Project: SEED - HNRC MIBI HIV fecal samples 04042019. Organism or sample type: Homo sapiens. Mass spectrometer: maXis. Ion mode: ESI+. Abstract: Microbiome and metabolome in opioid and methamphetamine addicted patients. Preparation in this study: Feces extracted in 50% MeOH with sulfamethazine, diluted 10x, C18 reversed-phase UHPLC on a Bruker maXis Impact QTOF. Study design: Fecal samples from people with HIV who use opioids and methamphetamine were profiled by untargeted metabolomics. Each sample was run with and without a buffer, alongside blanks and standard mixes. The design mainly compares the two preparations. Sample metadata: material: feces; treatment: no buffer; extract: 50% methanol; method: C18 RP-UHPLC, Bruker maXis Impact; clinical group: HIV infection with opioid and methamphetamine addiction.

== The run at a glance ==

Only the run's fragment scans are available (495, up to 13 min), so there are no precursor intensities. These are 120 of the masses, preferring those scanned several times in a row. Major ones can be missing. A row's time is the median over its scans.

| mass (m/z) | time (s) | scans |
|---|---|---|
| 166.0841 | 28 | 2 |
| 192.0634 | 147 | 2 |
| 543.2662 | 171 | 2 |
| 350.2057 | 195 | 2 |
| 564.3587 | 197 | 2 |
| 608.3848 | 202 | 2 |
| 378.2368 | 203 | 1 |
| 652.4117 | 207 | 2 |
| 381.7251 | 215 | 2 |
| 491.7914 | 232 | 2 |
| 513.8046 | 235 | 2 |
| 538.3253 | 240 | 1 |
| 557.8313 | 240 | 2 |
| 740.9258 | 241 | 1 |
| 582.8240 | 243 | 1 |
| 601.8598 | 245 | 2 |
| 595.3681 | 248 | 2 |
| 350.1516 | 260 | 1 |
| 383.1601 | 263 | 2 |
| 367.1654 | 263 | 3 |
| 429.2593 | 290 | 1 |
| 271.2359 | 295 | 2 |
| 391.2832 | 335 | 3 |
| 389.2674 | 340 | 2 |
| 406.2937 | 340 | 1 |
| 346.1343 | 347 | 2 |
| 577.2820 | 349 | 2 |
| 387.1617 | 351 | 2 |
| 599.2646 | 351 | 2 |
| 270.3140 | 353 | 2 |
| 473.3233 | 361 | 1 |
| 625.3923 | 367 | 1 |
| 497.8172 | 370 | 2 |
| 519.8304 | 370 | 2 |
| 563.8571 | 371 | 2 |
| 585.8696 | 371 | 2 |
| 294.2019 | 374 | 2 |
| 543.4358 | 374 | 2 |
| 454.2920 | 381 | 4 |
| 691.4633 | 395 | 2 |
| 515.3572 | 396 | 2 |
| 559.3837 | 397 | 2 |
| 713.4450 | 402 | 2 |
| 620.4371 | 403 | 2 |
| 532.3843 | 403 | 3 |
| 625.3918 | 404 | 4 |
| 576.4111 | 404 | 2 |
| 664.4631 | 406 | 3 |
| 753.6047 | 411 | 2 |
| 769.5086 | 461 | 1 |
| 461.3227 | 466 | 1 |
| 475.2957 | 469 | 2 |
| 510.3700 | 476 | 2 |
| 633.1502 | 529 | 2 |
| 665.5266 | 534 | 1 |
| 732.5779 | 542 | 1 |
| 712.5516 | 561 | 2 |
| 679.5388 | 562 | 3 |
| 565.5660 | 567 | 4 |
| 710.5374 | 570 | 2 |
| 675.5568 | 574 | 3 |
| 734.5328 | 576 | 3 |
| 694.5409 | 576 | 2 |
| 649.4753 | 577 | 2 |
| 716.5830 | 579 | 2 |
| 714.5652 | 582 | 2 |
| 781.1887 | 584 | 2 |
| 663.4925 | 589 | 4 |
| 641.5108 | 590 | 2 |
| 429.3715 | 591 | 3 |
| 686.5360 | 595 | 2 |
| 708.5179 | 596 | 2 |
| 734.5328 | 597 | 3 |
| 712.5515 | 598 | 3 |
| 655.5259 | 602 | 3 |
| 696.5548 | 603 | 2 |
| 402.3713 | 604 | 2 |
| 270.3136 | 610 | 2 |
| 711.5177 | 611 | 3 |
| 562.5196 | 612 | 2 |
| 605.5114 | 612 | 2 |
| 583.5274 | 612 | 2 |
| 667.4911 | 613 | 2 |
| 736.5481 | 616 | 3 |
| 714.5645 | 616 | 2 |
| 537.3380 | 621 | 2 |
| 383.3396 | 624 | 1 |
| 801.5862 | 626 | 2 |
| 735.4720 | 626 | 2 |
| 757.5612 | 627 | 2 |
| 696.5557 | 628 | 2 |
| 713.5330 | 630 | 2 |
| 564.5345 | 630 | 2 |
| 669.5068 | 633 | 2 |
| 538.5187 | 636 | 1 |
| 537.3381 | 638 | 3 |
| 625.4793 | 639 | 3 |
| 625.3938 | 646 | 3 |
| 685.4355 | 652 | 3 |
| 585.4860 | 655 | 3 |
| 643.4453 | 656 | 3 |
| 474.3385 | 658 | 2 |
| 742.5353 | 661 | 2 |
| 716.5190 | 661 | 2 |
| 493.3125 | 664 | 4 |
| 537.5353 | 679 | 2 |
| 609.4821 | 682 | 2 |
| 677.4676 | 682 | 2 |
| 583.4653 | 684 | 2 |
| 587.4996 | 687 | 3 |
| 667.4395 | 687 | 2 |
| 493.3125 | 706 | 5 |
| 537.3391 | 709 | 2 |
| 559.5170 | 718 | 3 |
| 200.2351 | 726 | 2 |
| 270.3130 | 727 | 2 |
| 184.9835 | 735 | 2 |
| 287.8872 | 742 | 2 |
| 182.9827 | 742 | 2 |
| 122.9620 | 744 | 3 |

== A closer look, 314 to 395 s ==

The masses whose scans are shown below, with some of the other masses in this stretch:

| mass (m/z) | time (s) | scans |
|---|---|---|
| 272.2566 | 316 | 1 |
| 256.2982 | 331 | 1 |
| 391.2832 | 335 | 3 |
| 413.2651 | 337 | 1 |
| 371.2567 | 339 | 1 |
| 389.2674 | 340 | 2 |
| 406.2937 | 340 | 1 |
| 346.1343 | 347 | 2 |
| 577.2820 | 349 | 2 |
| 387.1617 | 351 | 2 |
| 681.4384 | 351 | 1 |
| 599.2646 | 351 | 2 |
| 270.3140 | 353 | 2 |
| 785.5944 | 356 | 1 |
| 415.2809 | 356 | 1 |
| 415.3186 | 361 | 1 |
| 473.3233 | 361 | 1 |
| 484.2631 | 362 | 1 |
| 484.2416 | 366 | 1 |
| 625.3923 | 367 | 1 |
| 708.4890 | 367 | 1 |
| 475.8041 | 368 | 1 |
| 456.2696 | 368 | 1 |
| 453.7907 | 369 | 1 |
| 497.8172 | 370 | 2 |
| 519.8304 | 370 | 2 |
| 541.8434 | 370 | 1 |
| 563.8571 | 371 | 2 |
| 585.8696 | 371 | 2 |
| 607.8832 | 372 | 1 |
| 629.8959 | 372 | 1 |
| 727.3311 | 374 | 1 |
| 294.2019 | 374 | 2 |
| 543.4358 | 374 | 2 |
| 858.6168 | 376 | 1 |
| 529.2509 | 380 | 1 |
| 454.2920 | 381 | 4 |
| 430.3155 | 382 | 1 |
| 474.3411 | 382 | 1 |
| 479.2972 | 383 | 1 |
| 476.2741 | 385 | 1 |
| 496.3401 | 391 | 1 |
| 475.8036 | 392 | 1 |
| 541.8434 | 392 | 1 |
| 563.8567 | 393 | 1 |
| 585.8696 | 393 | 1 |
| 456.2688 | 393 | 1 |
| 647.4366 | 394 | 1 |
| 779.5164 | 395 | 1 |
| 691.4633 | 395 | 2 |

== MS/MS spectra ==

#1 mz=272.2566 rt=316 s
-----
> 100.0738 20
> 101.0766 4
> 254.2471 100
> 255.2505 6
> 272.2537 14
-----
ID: Ion C16H34NO2+, likely [M+H]+ of C16H33NO2; structure open.
Candidates for C16H33NO2 [M+H]+, with the chance of each: CCCCCCCCCCCCN1CCOC(O)C1 (in silico) 11% | none of these 89%

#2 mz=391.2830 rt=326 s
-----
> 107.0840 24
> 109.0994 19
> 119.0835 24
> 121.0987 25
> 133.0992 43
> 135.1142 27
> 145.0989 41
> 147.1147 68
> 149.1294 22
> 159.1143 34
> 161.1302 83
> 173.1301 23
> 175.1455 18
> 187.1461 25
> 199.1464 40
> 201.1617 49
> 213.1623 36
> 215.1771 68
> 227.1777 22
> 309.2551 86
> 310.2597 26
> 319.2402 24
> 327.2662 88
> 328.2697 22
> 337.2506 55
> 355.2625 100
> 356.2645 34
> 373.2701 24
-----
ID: [M+H]+, C24H38O4, CC(CCC(=O)O)C1CCC2C3CCC4CC(O)CCC4(C)C3CC(=O)C12C, 12-Ketolithocholic acid [level 2] Isomers are not excluded.

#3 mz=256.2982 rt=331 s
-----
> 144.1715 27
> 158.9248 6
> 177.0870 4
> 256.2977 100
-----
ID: Composition C17H38N+; not identified further. A better scan would help confirm this.

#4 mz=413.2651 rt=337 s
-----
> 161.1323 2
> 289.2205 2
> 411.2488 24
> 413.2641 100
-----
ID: Comes out with scan 2, and the two masses fit one molecule, C24H38O4, as [M+H]+ there and [M+Na]+ here. That would make the ion C24H38NaO4+.

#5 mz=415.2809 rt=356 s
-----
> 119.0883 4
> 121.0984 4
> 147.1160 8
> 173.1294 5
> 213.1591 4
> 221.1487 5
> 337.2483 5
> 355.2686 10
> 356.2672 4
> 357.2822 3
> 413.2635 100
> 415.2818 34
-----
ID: Fragment formulas: 221.1487 C12H22NaO2+, 147.1160 C11H15+. Composition C24H40NaO4+; not identified further.

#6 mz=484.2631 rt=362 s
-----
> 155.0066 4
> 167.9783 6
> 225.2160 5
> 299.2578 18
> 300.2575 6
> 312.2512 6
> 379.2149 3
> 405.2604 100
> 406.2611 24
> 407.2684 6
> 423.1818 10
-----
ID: Tentatively the lipid LPS 15:0 (C21H42NO9P, [M+H]+). A better scan would help confirm this.

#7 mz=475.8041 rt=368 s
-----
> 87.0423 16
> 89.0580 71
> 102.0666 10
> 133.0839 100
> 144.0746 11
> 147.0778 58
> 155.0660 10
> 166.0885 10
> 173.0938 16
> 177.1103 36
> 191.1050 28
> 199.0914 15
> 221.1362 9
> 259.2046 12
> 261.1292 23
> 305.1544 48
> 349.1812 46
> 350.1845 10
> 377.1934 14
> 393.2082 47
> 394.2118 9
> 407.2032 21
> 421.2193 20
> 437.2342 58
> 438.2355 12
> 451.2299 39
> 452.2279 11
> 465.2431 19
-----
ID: Fragments with one fitting formula: 89.0580 C4H9O2+, 87.0423 C4H7O2+.

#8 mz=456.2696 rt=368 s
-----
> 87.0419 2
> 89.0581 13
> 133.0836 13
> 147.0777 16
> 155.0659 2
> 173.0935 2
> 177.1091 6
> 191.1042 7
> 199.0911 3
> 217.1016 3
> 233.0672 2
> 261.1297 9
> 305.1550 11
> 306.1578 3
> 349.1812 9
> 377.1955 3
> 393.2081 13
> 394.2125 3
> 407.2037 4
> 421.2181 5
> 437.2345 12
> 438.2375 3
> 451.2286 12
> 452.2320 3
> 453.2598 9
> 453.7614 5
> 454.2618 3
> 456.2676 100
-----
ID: Fragments with one fitting formula: 89.0581 C4H9O2+, 87.0419 C4H7O2+.

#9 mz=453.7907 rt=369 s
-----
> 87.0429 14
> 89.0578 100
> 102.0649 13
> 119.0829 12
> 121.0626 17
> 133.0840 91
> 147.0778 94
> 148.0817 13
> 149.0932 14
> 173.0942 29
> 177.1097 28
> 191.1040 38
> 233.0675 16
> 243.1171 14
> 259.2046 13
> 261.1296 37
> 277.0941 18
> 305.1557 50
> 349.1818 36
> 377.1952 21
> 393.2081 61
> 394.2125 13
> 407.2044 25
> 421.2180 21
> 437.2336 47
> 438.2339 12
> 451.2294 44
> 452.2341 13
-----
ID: Fragments with one fitting formula: 89.0578 C4H9O2+, 87.0429 C4H7O2+.

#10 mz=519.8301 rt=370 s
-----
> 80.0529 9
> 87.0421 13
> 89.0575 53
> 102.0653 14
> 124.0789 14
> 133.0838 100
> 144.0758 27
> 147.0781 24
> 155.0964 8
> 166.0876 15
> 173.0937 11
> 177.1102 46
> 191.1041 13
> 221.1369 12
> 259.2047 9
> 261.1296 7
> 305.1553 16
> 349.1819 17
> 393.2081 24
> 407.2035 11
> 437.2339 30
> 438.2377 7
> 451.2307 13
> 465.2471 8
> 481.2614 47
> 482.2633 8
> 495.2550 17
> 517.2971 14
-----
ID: Fragments with one fitting formula: 89.0575 C4H9O2+, 87.0421 C4H7O2+.

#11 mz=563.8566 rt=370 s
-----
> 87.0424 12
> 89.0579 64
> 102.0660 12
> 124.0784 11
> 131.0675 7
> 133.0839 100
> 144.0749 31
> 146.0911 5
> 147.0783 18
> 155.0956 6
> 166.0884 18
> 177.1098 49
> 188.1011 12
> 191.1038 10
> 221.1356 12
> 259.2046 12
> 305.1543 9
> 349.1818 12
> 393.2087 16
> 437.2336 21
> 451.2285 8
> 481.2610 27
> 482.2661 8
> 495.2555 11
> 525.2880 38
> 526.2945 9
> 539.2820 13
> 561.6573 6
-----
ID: Fragments with one fitting formula: 89.0579 C4H9O2+, 87.0424 C4H7O2+.

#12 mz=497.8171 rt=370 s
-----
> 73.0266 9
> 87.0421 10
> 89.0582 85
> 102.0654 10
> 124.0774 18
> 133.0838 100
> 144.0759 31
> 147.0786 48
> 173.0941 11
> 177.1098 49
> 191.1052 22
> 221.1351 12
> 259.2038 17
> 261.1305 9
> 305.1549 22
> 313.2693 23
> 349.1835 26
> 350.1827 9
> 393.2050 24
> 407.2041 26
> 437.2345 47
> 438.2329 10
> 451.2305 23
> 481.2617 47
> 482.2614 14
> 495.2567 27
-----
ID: Fragments with one fitting formula: 89.0582 C4H9O2+, 87.0421 C4H7O2+, 73.0266 C3H5O2+.

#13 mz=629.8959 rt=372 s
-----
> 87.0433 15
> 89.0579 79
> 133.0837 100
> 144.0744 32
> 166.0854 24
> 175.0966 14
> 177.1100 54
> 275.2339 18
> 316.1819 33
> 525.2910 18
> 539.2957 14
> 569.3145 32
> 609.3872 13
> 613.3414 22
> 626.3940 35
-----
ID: Fragments with one fitting formula: 144.0744 C5H10N3O2+, 89.0579 C4H9O2+, 87.0433 C4H7O2+.

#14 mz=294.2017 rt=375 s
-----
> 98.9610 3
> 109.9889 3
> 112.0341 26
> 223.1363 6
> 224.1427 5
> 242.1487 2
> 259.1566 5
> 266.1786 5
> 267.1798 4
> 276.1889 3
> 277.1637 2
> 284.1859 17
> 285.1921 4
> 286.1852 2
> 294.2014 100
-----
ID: Losses from the precursor: H2O to 276.1889. Composition C15H29NNaO3+; not identified further.

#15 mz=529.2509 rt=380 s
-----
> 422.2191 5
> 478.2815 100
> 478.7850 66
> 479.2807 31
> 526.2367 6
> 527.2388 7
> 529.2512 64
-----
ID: Ion formula probably C24H43NaO9P+. This ion alone may not settle the call. Some main peaks are unassigned, so the spectrum may be mixed.

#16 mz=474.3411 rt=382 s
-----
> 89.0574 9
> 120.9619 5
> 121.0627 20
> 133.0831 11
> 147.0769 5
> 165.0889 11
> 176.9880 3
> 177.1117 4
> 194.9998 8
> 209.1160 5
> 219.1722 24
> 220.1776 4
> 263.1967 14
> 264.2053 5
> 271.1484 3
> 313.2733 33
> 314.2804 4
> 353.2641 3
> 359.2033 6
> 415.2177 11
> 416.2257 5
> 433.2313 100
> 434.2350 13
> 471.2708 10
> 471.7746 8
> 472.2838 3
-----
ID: Composition C25H48NO7+; not identified further. A better scan would help confirm this. Some main peaks are unassigned, so the spectrum may be mixed.

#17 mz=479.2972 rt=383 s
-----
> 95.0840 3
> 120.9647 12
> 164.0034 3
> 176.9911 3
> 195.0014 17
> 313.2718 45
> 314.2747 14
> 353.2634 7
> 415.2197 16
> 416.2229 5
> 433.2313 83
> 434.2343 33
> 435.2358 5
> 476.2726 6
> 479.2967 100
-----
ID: Composition C25H44NaO7+; not identified further. This ion alone may not settle the call. Some main peaks are unassigned, so the spectrum may be mixed.

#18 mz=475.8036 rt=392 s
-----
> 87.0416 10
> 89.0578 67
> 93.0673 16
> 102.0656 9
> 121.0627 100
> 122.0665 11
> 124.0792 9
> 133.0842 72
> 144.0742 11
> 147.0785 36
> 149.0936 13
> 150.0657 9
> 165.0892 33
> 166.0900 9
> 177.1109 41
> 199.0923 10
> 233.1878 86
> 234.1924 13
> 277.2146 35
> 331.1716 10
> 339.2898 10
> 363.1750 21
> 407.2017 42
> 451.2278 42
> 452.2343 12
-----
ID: Fragments with one fitting formula: 144.0742 C5H10N3O2+, 89.0578 C4H9O2+.

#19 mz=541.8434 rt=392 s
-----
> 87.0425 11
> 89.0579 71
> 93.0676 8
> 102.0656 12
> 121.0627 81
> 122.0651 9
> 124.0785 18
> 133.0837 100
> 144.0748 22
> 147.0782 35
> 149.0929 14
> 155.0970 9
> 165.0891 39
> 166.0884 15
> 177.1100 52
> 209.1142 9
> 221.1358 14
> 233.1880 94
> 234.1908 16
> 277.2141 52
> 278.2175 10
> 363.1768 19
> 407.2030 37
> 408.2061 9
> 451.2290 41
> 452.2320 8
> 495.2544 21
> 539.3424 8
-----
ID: Fragments with one fitting formula: 89.0579 C4H9O2+, 87.0425 C4H7O2+.

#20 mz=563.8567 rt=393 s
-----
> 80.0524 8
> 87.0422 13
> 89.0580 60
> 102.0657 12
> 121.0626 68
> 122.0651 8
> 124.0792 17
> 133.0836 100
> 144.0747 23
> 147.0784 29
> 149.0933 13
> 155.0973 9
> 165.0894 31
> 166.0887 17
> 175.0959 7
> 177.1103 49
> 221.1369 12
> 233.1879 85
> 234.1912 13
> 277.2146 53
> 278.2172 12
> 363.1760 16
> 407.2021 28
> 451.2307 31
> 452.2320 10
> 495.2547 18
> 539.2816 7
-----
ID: Fragments with one fitting formula: 89.0580 C4H9O2+, 87.0422 C4H7O2+.

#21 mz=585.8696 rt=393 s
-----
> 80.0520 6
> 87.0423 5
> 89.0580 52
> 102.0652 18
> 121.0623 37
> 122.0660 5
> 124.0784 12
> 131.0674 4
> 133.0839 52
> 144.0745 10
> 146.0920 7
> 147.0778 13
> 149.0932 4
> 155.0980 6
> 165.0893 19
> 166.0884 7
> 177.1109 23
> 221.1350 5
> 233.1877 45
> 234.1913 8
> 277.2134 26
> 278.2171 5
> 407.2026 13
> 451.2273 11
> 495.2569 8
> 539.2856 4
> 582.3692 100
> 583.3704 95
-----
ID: Fragments with one fitting formula: 144.0745 C5H10N3O2+, 89.0580 C4H9O2+, 87.0423 C4H7O2+.

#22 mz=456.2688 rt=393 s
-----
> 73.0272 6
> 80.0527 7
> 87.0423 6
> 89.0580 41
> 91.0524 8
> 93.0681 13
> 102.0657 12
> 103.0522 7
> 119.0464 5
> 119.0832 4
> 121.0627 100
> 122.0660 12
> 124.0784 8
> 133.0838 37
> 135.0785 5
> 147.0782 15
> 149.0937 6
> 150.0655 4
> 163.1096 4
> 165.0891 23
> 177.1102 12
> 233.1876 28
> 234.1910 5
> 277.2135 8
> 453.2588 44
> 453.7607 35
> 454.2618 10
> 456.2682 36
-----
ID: Fragments with one fitting formula: 89.0580 C4H9O2+, 87.0423 C4H7O2+, 73.0272 C3H5O2+.

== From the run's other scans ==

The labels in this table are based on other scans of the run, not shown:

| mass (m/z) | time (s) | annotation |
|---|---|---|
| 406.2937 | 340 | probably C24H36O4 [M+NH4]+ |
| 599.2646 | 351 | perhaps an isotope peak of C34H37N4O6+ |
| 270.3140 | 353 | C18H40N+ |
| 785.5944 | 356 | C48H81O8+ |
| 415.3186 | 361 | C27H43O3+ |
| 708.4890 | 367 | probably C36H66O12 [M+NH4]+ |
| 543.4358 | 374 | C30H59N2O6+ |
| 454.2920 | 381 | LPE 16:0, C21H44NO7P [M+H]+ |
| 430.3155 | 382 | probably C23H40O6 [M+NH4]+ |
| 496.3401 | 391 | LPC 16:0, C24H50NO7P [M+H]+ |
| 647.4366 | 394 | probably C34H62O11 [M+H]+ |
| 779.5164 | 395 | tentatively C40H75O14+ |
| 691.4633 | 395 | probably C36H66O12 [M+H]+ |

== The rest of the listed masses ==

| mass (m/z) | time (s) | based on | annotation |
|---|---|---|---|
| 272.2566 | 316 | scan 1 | probably C16H33NO2 [M+H]+ |
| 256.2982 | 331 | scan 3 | probably C17H38N+ |
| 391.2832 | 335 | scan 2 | putatively 12-Ketolithocholic acid, C24H38O4 [M+H]+ |
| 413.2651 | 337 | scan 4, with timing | probably [M+Na]+ of the molecule that gives 391.2832 (putatively 12-Ketolithocholic acid) |
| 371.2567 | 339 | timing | probably [M+H-H2O]+ of the molecule that gives 406.2937 (C24H36O4) |
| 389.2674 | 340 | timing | probably [M+H]+ of the molecule that gives 406.2937 (C24H36O4) |
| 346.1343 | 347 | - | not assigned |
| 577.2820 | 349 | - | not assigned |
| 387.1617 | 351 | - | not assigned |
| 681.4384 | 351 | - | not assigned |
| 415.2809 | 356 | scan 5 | probably C24H40NaO4+ |
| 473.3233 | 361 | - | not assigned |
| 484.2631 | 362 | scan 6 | tentatively LPS 15:0, C21H42NO9P [M+H]+ |
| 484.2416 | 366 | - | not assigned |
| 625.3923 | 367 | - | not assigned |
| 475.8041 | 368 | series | likely an ethoxylated polymer, one of a series with steps of C2H4O |
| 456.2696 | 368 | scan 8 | not assigned |
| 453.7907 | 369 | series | likely an ethoxylated polymer, one of a series with steps of C2H4O |
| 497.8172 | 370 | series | likely an ethoxylated polymer, one of a series with steps of C2H4O |
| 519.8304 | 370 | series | likely an ethoxylated polymer, one of a series with steps of C2H4O |
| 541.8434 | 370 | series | likely an ethoxylated polymer, one of a series with steps of C2H4O |
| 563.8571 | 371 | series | likely an ethoxylated polymer, one of a series with steps of C2H4O |
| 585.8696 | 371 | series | likely an ethoxylated polymer, one of a series with steps of C2H4O |
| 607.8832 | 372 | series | likely an ethoxylated polymer, one of a series with steps of C2H4O |
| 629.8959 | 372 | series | likely an ethoxylated polymer, one of a series with steps of C2H4O |
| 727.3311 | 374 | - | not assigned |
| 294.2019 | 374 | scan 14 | probably C15H29NNaO3+ |
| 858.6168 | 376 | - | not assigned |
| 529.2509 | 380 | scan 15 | tentatively C24H43NaO9P+ (the spectrum may be mixed) |
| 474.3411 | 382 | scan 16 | probably C25H48NO7+ (the spectrum may be mixed) |
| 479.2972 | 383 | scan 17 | probably C25H44NaO7+ (the spectrum may be mixed) |
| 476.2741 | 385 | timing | probably [M+Na]+ of the molecule that gives 454.2920 (LPE 16:0) |
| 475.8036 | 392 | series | likely an ethoxylated polymer, one of a series with steps of C2H4O |
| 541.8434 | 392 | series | likely an ethoxylated polymer, one of a series with steps of C2H4O |
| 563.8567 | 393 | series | likely an ethoxylated polymer, one of a series with steps of C2H4O |
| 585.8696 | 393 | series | likely an ethoxylated polymer, one of a series with steps of C2H4O |
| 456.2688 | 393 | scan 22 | not assigned |

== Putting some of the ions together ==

- At 335 s, 2 masses probably come from one molecule, putatively 12-Ketolithocholic acid (C24H38O4): 391.2832 [M+H]+ and 413.2651 [M+Na]+.
- At 340 s, 3 masses probably come from one molecule, C24H36O4: 406.2937 [M+NH4]+, 389.2674 [M+H]+ and 371.2567 [M+H-H2O]+.
- At 381 s, 2 masses probably come from one molecule, LPE 16:0 (C21H44NO7P): 454.2920 [M+H]+ and 476.2741 [M+Na]+.